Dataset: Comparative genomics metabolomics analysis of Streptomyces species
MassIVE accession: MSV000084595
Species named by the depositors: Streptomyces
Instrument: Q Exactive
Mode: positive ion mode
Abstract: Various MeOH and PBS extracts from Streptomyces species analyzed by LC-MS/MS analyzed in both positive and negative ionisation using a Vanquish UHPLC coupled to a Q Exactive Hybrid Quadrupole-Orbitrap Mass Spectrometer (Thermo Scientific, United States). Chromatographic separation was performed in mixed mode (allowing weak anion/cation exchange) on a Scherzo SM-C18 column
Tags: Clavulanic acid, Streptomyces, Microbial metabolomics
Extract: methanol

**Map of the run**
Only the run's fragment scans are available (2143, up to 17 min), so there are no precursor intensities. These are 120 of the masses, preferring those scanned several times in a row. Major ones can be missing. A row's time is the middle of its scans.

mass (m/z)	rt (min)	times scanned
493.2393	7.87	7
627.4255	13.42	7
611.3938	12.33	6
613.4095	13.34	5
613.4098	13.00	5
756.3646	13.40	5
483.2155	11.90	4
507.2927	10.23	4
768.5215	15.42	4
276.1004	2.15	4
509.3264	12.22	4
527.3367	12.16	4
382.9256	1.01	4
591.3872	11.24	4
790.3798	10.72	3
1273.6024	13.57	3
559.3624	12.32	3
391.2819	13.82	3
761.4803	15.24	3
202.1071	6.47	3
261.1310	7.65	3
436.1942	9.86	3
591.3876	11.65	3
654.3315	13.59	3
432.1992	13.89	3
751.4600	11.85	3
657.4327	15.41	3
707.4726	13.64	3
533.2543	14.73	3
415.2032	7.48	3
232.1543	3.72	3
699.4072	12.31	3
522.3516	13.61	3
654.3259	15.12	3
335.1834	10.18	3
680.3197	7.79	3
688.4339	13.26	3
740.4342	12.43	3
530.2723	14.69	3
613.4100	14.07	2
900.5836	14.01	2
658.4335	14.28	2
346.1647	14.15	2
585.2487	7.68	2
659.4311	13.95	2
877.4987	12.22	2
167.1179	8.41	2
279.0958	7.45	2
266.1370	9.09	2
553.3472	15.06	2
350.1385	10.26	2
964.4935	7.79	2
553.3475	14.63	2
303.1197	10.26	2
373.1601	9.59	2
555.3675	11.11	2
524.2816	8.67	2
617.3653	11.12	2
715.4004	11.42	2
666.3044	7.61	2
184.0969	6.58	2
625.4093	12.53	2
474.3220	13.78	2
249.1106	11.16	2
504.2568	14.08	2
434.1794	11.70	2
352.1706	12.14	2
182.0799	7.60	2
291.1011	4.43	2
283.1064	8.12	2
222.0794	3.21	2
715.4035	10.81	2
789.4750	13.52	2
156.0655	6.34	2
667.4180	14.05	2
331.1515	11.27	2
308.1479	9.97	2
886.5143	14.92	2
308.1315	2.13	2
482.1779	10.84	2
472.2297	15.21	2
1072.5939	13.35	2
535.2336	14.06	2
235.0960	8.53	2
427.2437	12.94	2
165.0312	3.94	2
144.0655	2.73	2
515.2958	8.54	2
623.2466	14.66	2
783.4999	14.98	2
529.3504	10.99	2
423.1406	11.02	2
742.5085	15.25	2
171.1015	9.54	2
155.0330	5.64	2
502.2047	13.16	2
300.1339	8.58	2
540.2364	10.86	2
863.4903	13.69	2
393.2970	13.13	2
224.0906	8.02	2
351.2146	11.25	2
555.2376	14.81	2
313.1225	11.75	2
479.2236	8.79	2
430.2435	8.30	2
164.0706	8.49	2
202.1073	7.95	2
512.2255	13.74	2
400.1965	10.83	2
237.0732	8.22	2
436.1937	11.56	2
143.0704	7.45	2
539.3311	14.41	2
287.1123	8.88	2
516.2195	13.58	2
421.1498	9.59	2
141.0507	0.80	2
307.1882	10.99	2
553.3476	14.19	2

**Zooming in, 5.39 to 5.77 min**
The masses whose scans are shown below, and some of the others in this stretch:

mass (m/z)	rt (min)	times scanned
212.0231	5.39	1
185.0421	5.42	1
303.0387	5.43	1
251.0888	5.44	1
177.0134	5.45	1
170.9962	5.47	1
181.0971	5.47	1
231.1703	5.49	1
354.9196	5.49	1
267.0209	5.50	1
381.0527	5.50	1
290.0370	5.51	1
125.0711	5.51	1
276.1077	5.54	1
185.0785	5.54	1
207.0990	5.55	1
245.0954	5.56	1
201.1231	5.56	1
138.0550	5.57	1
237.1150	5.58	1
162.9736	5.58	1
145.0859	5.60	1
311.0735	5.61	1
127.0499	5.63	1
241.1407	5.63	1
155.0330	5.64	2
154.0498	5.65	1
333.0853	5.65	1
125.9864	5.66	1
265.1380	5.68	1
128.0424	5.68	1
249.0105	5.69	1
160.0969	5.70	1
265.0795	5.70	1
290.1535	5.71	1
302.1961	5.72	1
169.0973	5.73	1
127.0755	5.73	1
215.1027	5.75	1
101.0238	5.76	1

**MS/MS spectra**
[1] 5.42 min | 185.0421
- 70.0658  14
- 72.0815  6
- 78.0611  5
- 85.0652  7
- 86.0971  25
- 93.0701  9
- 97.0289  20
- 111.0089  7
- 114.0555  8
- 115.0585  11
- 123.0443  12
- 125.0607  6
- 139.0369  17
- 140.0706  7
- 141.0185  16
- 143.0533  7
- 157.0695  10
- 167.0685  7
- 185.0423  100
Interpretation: Precursor loses CH2O2 to 139.0369. By mass alone: 141.0185 C6H5O4+, 85.0652 C5H9O+.

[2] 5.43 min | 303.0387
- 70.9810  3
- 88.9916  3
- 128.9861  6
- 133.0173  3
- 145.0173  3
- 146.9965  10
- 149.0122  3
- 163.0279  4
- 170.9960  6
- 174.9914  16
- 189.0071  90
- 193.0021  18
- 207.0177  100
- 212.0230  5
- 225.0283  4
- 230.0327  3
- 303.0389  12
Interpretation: Reads as metal adduct ion. Estimated probability 0.81.

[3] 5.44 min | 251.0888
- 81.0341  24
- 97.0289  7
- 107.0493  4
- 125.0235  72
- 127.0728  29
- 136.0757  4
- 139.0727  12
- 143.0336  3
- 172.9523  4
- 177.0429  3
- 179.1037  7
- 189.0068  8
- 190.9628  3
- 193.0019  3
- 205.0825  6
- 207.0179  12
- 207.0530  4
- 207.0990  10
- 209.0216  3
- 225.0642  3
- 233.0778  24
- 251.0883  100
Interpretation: Ion formula probably C9H11N6O3+. Estimated probability 0.51.
Annotated peaks:
81.0341: C5H5O+
97.0289: C5H5O2+
179.1037: C7H11N6+ (loss of C2O3)
207.0990: C8H11N6O+ (loss of CO2)
233.0778: C9H9N6O2+ (loss of H2O)
251.0883: precursor

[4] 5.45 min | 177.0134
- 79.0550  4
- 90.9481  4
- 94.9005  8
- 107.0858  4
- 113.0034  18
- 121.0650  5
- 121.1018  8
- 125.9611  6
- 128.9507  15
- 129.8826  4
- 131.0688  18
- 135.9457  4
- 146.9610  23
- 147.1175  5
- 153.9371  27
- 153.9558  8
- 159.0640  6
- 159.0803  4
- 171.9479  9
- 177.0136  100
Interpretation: Unknown.

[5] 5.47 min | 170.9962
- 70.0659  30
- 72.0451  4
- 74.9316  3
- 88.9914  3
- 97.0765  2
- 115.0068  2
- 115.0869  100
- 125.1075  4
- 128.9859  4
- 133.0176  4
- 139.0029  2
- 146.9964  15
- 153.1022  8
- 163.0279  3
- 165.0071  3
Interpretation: No confident match or formula.

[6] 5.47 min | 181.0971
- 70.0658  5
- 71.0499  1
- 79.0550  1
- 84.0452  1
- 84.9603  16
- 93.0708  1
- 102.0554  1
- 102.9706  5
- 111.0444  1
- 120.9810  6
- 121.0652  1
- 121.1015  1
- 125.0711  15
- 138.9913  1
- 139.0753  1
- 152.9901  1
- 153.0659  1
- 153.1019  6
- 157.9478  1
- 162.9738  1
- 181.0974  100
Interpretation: The ion is C9H13N2O2+. This scan alone may not settle the call.

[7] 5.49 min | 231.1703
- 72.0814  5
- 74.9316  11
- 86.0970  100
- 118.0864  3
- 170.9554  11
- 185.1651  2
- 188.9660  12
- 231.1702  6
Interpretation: Tentatively H-Ile-Val-OH, CCC(C)C(N)C(=O)NC(C(=O)O)C(C)C or a related isomer (C11H22N2O3, [M+H]+). Estimated probability 0.56. Likely class: Carboxylic acids and derivatives.
Ranked candidates for C11H22N2O3 [M+H]+:
H-Ile-Val-OH, CCC(C)C(N)C(=O)NC(C(=O)O)C(C)C (25%)
Leucylvaline, CC(C)CC(N)C(=O)NC(C(=O)O)C(C)C (6%)
none of these (69%)
Annotated peaks:
72.0814: C4H10N+
86.0970: C5H12N+
231.1702: precursor

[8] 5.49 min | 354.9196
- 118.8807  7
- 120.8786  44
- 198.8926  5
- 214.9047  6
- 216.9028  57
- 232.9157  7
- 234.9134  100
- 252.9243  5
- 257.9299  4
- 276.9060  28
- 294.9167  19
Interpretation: Reads as inorganic or metal-containing ion. Estimated probability 0.80.

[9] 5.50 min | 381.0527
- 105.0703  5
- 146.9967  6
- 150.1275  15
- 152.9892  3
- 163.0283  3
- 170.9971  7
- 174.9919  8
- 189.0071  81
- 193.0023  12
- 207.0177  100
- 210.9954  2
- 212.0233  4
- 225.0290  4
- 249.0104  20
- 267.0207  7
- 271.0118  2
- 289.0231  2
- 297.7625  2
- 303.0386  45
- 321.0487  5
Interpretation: Precursor loses C5H8O4 to 249.0104. By mass alone: 150.1275 C10H16N+.

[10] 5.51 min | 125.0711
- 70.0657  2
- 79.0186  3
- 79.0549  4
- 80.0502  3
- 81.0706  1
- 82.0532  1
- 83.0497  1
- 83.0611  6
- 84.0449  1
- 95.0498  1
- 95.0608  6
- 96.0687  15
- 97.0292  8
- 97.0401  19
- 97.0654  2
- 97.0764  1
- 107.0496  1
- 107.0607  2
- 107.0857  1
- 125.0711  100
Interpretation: The ion is C6H9N2O+. Estimated probability 0.95.
Ranked candidates for C6H8N2O [M+H]+:
Cn1cnc(CC=O)c1 (12%)
none of these (88%)
Annotated peaks:
70.0657: C4H8N+ (loss of C2HNO)
79.0186: C5H3O+ (loss of CH6N2)
80.0502: C5H6N+ (loss of CH3NO)
83.0497: C5H7O+ (loss of CH2N2)
83.0611: C4H7N2+ (loss of C2H2O)
84.0449: C4H6NO+ (loss of C2H3N)
95.0608: C5H7N2+ (loss of CH2O)
97.0401: C4H5N2O+ (loss of C2H4)
97.0764: C5H9N2+ (loss of CO)
107.0607: C6H7N2+ (loss of H2O)
125.0711: precursor

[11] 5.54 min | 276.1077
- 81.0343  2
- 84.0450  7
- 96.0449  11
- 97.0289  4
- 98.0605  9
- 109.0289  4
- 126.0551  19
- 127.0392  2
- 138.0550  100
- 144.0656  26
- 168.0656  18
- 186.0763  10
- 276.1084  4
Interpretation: The ion is C11H18NO7+. Estimated probability 1.00. Likely class: Organooxygen compounds.
Annotated peaks:
84.0450: C4H6NO+
96.0449: C5H6NO+
98.0605: C5H8NO+
126.0551: C6H8NO2+
138.0550: C7H8NO2+
144.0656: C6H10NO3+
168.0656: C8H10NO3+
186.0763: C8H12NO4+ (loss of C3H6O3)
276.1084: precursor

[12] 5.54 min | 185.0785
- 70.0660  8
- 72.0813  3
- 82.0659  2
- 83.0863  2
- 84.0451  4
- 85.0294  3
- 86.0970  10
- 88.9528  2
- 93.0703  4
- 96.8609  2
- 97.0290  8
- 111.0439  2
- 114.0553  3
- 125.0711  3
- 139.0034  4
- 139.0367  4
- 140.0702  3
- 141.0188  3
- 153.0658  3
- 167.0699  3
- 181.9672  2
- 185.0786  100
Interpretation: Precursor loses C2H6O to 139.0367. By mass alone: 125.0711 C6H9N2O+, 114.0553 C5H8NO2+, 83.0863 C6H11+.

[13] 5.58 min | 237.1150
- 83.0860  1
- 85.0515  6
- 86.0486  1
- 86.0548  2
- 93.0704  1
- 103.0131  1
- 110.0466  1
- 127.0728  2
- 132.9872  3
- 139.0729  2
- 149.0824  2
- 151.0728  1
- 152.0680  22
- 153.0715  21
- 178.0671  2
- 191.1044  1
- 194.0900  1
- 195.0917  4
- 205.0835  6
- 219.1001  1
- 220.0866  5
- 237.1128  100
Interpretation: Ion formula probably C6H10N11+. The selected precursor is its M+1 isotope peak.

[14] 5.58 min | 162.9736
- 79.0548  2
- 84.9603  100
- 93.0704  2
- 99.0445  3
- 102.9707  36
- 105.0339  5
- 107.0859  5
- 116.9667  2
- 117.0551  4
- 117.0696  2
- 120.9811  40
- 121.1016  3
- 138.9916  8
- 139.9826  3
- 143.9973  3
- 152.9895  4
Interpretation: Likely calcium adduct ion: CaC3H7O3S+. Estimated probability 0.65.

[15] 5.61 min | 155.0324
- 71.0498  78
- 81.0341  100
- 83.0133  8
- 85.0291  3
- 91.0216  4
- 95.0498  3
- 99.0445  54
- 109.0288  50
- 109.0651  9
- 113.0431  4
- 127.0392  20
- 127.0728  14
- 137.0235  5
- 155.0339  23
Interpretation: Ion C7H7O4+, likely [M+H]+ of C7H6O4; structure open. Estimated probability 0.85.
Annotated peaks:
71.0498: C4H7O+ (loss of C3O3)
81.0341: C5H5O+ (loss of C2H2O3)
83.0133: C4H3O2+ (loss of C3H4O2)
99.0445: C5H7O2+ (loss of C2O2)
109.0288: C6H5O2+ (loss of CH2O2)
127.0392: C6H7O3+ (loss of CO)
137.0235: C7H5O3+ (loss of H2O)
155.0339: precursor

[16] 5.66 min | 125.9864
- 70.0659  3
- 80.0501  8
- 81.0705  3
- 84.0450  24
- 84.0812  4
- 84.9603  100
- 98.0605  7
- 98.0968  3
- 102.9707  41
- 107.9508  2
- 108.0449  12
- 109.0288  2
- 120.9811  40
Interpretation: Likely calcium adduct ion: CaC3H4NO2+. Estimated probability 0.65.

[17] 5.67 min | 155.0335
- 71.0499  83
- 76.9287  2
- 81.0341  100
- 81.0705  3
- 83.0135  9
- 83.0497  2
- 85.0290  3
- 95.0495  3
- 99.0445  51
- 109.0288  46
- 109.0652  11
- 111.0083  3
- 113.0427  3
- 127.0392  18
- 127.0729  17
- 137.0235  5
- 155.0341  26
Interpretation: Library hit: patulin; C7H6O4; [M+H]+; O=C1C=C2C(=CCOC2O)O1. Belongs to Pyrans.
Annotated peaks:
71.0499: C4H7O+ (loss of C3O3)
81.0341: C5H5O+ (loss of C2H2O3)
83.0135: C4H3O2+ (loss of C3H4O2)
83.0497: C5H7O+ (loss of C2O3)
85.0290: C4H5O2+ (loss of C3H2O2)
99.0445: C5H7O2+ (loss of C2O2)
109.0288: C6H5O2+ (loss of CH2O2)
111.0083: C5H3O3+ (loss of C2H4O)
127.0392: C6H7O3+ (loss of CO)
137.0235: C7H5O3+ (loss of H2O)
155.0341: precursor

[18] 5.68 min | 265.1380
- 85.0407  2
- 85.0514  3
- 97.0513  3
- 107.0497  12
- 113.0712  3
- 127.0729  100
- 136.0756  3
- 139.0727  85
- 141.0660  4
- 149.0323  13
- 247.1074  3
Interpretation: Tentatively Nc1nc(N)nc(NCNc2nc(N)nc(N)n2)n1 or a related isomer (C7H12N12, [M+H]+). Estimated probability 0.51.
Ranked candidates for C7H12N12 [M+H]+:
Nc1nc(N)nc(NCNc2nc(N)nc(N)n2)n1 (41%)
none of these (59%)

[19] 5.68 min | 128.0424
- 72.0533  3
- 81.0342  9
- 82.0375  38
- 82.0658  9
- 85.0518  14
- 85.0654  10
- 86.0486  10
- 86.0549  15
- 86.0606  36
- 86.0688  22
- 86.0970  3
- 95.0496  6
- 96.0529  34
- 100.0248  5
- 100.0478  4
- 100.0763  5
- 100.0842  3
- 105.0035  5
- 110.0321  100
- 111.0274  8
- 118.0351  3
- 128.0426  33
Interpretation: Ion formula probably C6H7O3+. The selected precursor is its M+1 isotope peak.

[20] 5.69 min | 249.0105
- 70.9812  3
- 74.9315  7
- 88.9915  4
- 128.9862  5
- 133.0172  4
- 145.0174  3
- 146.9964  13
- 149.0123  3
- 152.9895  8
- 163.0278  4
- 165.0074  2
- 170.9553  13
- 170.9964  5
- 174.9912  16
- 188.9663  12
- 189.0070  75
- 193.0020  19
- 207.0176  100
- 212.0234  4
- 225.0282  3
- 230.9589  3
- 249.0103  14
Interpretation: Reads as metal adduct ion. Estimated probability 0.54.

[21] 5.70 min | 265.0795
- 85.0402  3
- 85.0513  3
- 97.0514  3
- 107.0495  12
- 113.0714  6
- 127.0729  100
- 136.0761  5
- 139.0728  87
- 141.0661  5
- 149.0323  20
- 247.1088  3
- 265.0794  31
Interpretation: The ion is C10H14N2NaO5+. Estimated probability 0.98. Likely class: Pyrimidine nucleosides.
Annotated peaks:
107.0495: C7H7O+
113.0714: C5H9N2O+
136.0761: C8H10NO+
139.0728: C6H12NaO2+
141.0661: C6H9N2O2+
149.0323: C5H6N2NaO2+
265.0794: precursor

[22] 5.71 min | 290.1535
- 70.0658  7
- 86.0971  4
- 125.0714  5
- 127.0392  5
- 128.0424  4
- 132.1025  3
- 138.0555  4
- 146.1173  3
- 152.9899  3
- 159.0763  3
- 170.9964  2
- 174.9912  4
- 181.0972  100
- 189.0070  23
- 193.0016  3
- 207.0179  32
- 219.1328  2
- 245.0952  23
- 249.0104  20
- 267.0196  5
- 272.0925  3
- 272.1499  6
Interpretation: Precursor loses C2H7N to 245.0952. By mass alone: 70.0658 C4H8N+.

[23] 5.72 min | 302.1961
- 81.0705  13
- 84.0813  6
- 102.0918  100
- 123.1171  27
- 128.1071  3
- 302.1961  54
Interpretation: Tentatively CC1(C)CC(OC(=O)CCC(=O)O)CC(C)(C)N1CCO (C15H27NO5, [M+H]+). Estimated probability 0.55.
Ranked candidates for C15H27NO5 [M+H]+:
CC1(C)CC(OC(=O)CCC(=O)O)CC(C)(C)N1CCO (55%)
CC1(C)CC(O)CC(C)(C)N1CCOC(=O)CCC(=O)O (7%)
CCON1C(C)(C)CC(OC(=O)CCC(=O)O)CC1(C)C (3%)
none of these (35%)
Annotated peaks:
81.0705: C6H9+
84.0813: C5H10N+
102.0918: C5H12NO+
123.1171: C9H15+
302.1961: precursor

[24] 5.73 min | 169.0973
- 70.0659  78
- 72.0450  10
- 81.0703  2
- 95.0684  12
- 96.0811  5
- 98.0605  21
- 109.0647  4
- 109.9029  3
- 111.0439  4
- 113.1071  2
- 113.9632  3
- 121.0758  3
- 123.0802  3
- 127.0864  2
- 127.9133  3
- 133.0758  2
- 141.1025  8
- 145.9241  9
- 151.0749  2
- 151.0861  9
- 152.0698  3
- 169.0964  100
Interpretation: The ion is C8H13N2O2+. Estimated probability 1.00. Likely class: Carboxylic acids and derivatives.
Annotated peaks:
70.0659: C4H8N+ (loss of C4H5NO2)
72.0450: C3H6NO+ (loss of C5H7NO)
96.0811: C6H10N+ (loss of C2H3NO2)
98.0605: C5H8NO+ (loss of C3H5NO)
109.0647: C7H9O+ (loss of CH4N2O)
111.0439: C6H7O2+ (loss of C2H6N2)
121.0758: C7H9N2+ (loss of CH4O2)
141.1025: C7H13N2O+ (loss of CO)
151.0861: C8H11N2O+ (loss of H2O)
169.0964: precursor

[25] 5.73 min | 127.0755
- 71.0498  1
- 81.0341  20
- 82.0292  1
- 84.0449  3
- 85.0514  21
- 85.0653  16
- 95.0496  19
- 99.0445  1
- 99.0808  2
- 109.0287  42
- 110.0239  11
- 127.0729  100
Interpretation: Precursor loses CH4O to 95.0496, C2H2O to 85.0653, C2H6O to 81.0341. By mass alone: 99.0808 C6H11O+, 95.0496 C6H7O+, 85.0653 C5H9O+, 84.0449 C4H6NO+, 81.0341 C5H5O+.

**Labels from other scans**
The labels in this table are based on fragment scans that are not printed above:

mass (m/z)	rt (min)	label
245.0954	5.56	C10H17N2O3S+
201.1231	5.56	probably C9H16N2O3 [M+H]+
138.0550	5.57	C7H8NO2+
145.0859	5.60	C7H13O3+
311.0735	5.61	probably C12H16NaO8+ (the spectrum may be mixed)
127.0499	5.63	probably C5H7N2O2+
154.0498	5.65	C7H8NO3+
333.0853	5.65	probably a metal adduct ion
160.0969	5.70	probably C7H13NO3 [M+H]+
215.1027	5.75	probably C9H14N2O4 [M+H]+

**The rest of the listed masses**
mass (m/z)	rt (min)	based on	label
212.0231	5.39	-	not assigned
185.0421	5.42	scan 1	not assigned
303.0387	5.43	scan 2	probably a metal adduct ion
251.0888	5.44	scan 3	tentatively C9H11N6O3+
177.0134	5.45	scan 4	not assigned
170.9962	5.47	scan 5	not assigned
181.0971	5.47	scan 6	probably C9H13N2O2+
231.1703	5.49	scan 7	tentatively H-Ile-Val-OH or an isomer, C11H22N2O3 [M+H]+
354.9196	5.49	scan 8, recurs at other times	probably an inorganic or metal-containing ion (perhaps background, or a peak's tail)
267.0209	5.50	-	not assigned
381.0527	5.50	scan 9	not assigned
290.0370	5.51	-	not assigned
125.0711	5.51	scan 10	C6H9N2O+
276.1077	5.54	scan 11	C11H18NO7+
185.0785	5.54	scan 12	not assigned
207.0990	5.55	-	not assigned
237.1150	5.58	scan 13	perhaps an isotope peak of C6H10N11+
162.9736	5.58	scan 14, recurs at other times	probably a calcium adduct ion (perhaps background, or a peak's tail)
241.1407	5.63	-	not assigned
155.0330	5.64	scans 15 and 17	putatively patulin, C7H6O4 [M+H]+
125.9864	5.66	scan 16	probably a calcium adduct ion
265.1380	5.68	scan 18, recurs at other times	tentatively Nc1nc(N)nc(NCNc2nc(N)nc(N)n2)n1 or an isomer, C7H12N12 [M+H]+, usually a lab contaminant (perhaps background, or a peak's tail)
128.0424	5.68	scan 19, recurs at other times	perhaps an isotope peak of C6H7O3+ (perhaps background, or a peak's tail)
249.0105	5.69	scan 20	probably a metal adduct ion
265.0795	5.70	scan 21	C10H14N2NaO5+
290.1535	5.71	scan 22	not assigned
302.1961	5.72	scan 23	tentatively CC1(C)CC(OC(=O)CCC(=O)O)CC(C)(C)N1CCO, C15H27NO5 [M+H]+, usually a lab contaminant
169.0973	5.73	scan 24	C8H13N2O2+
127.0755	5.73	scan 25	not assigned
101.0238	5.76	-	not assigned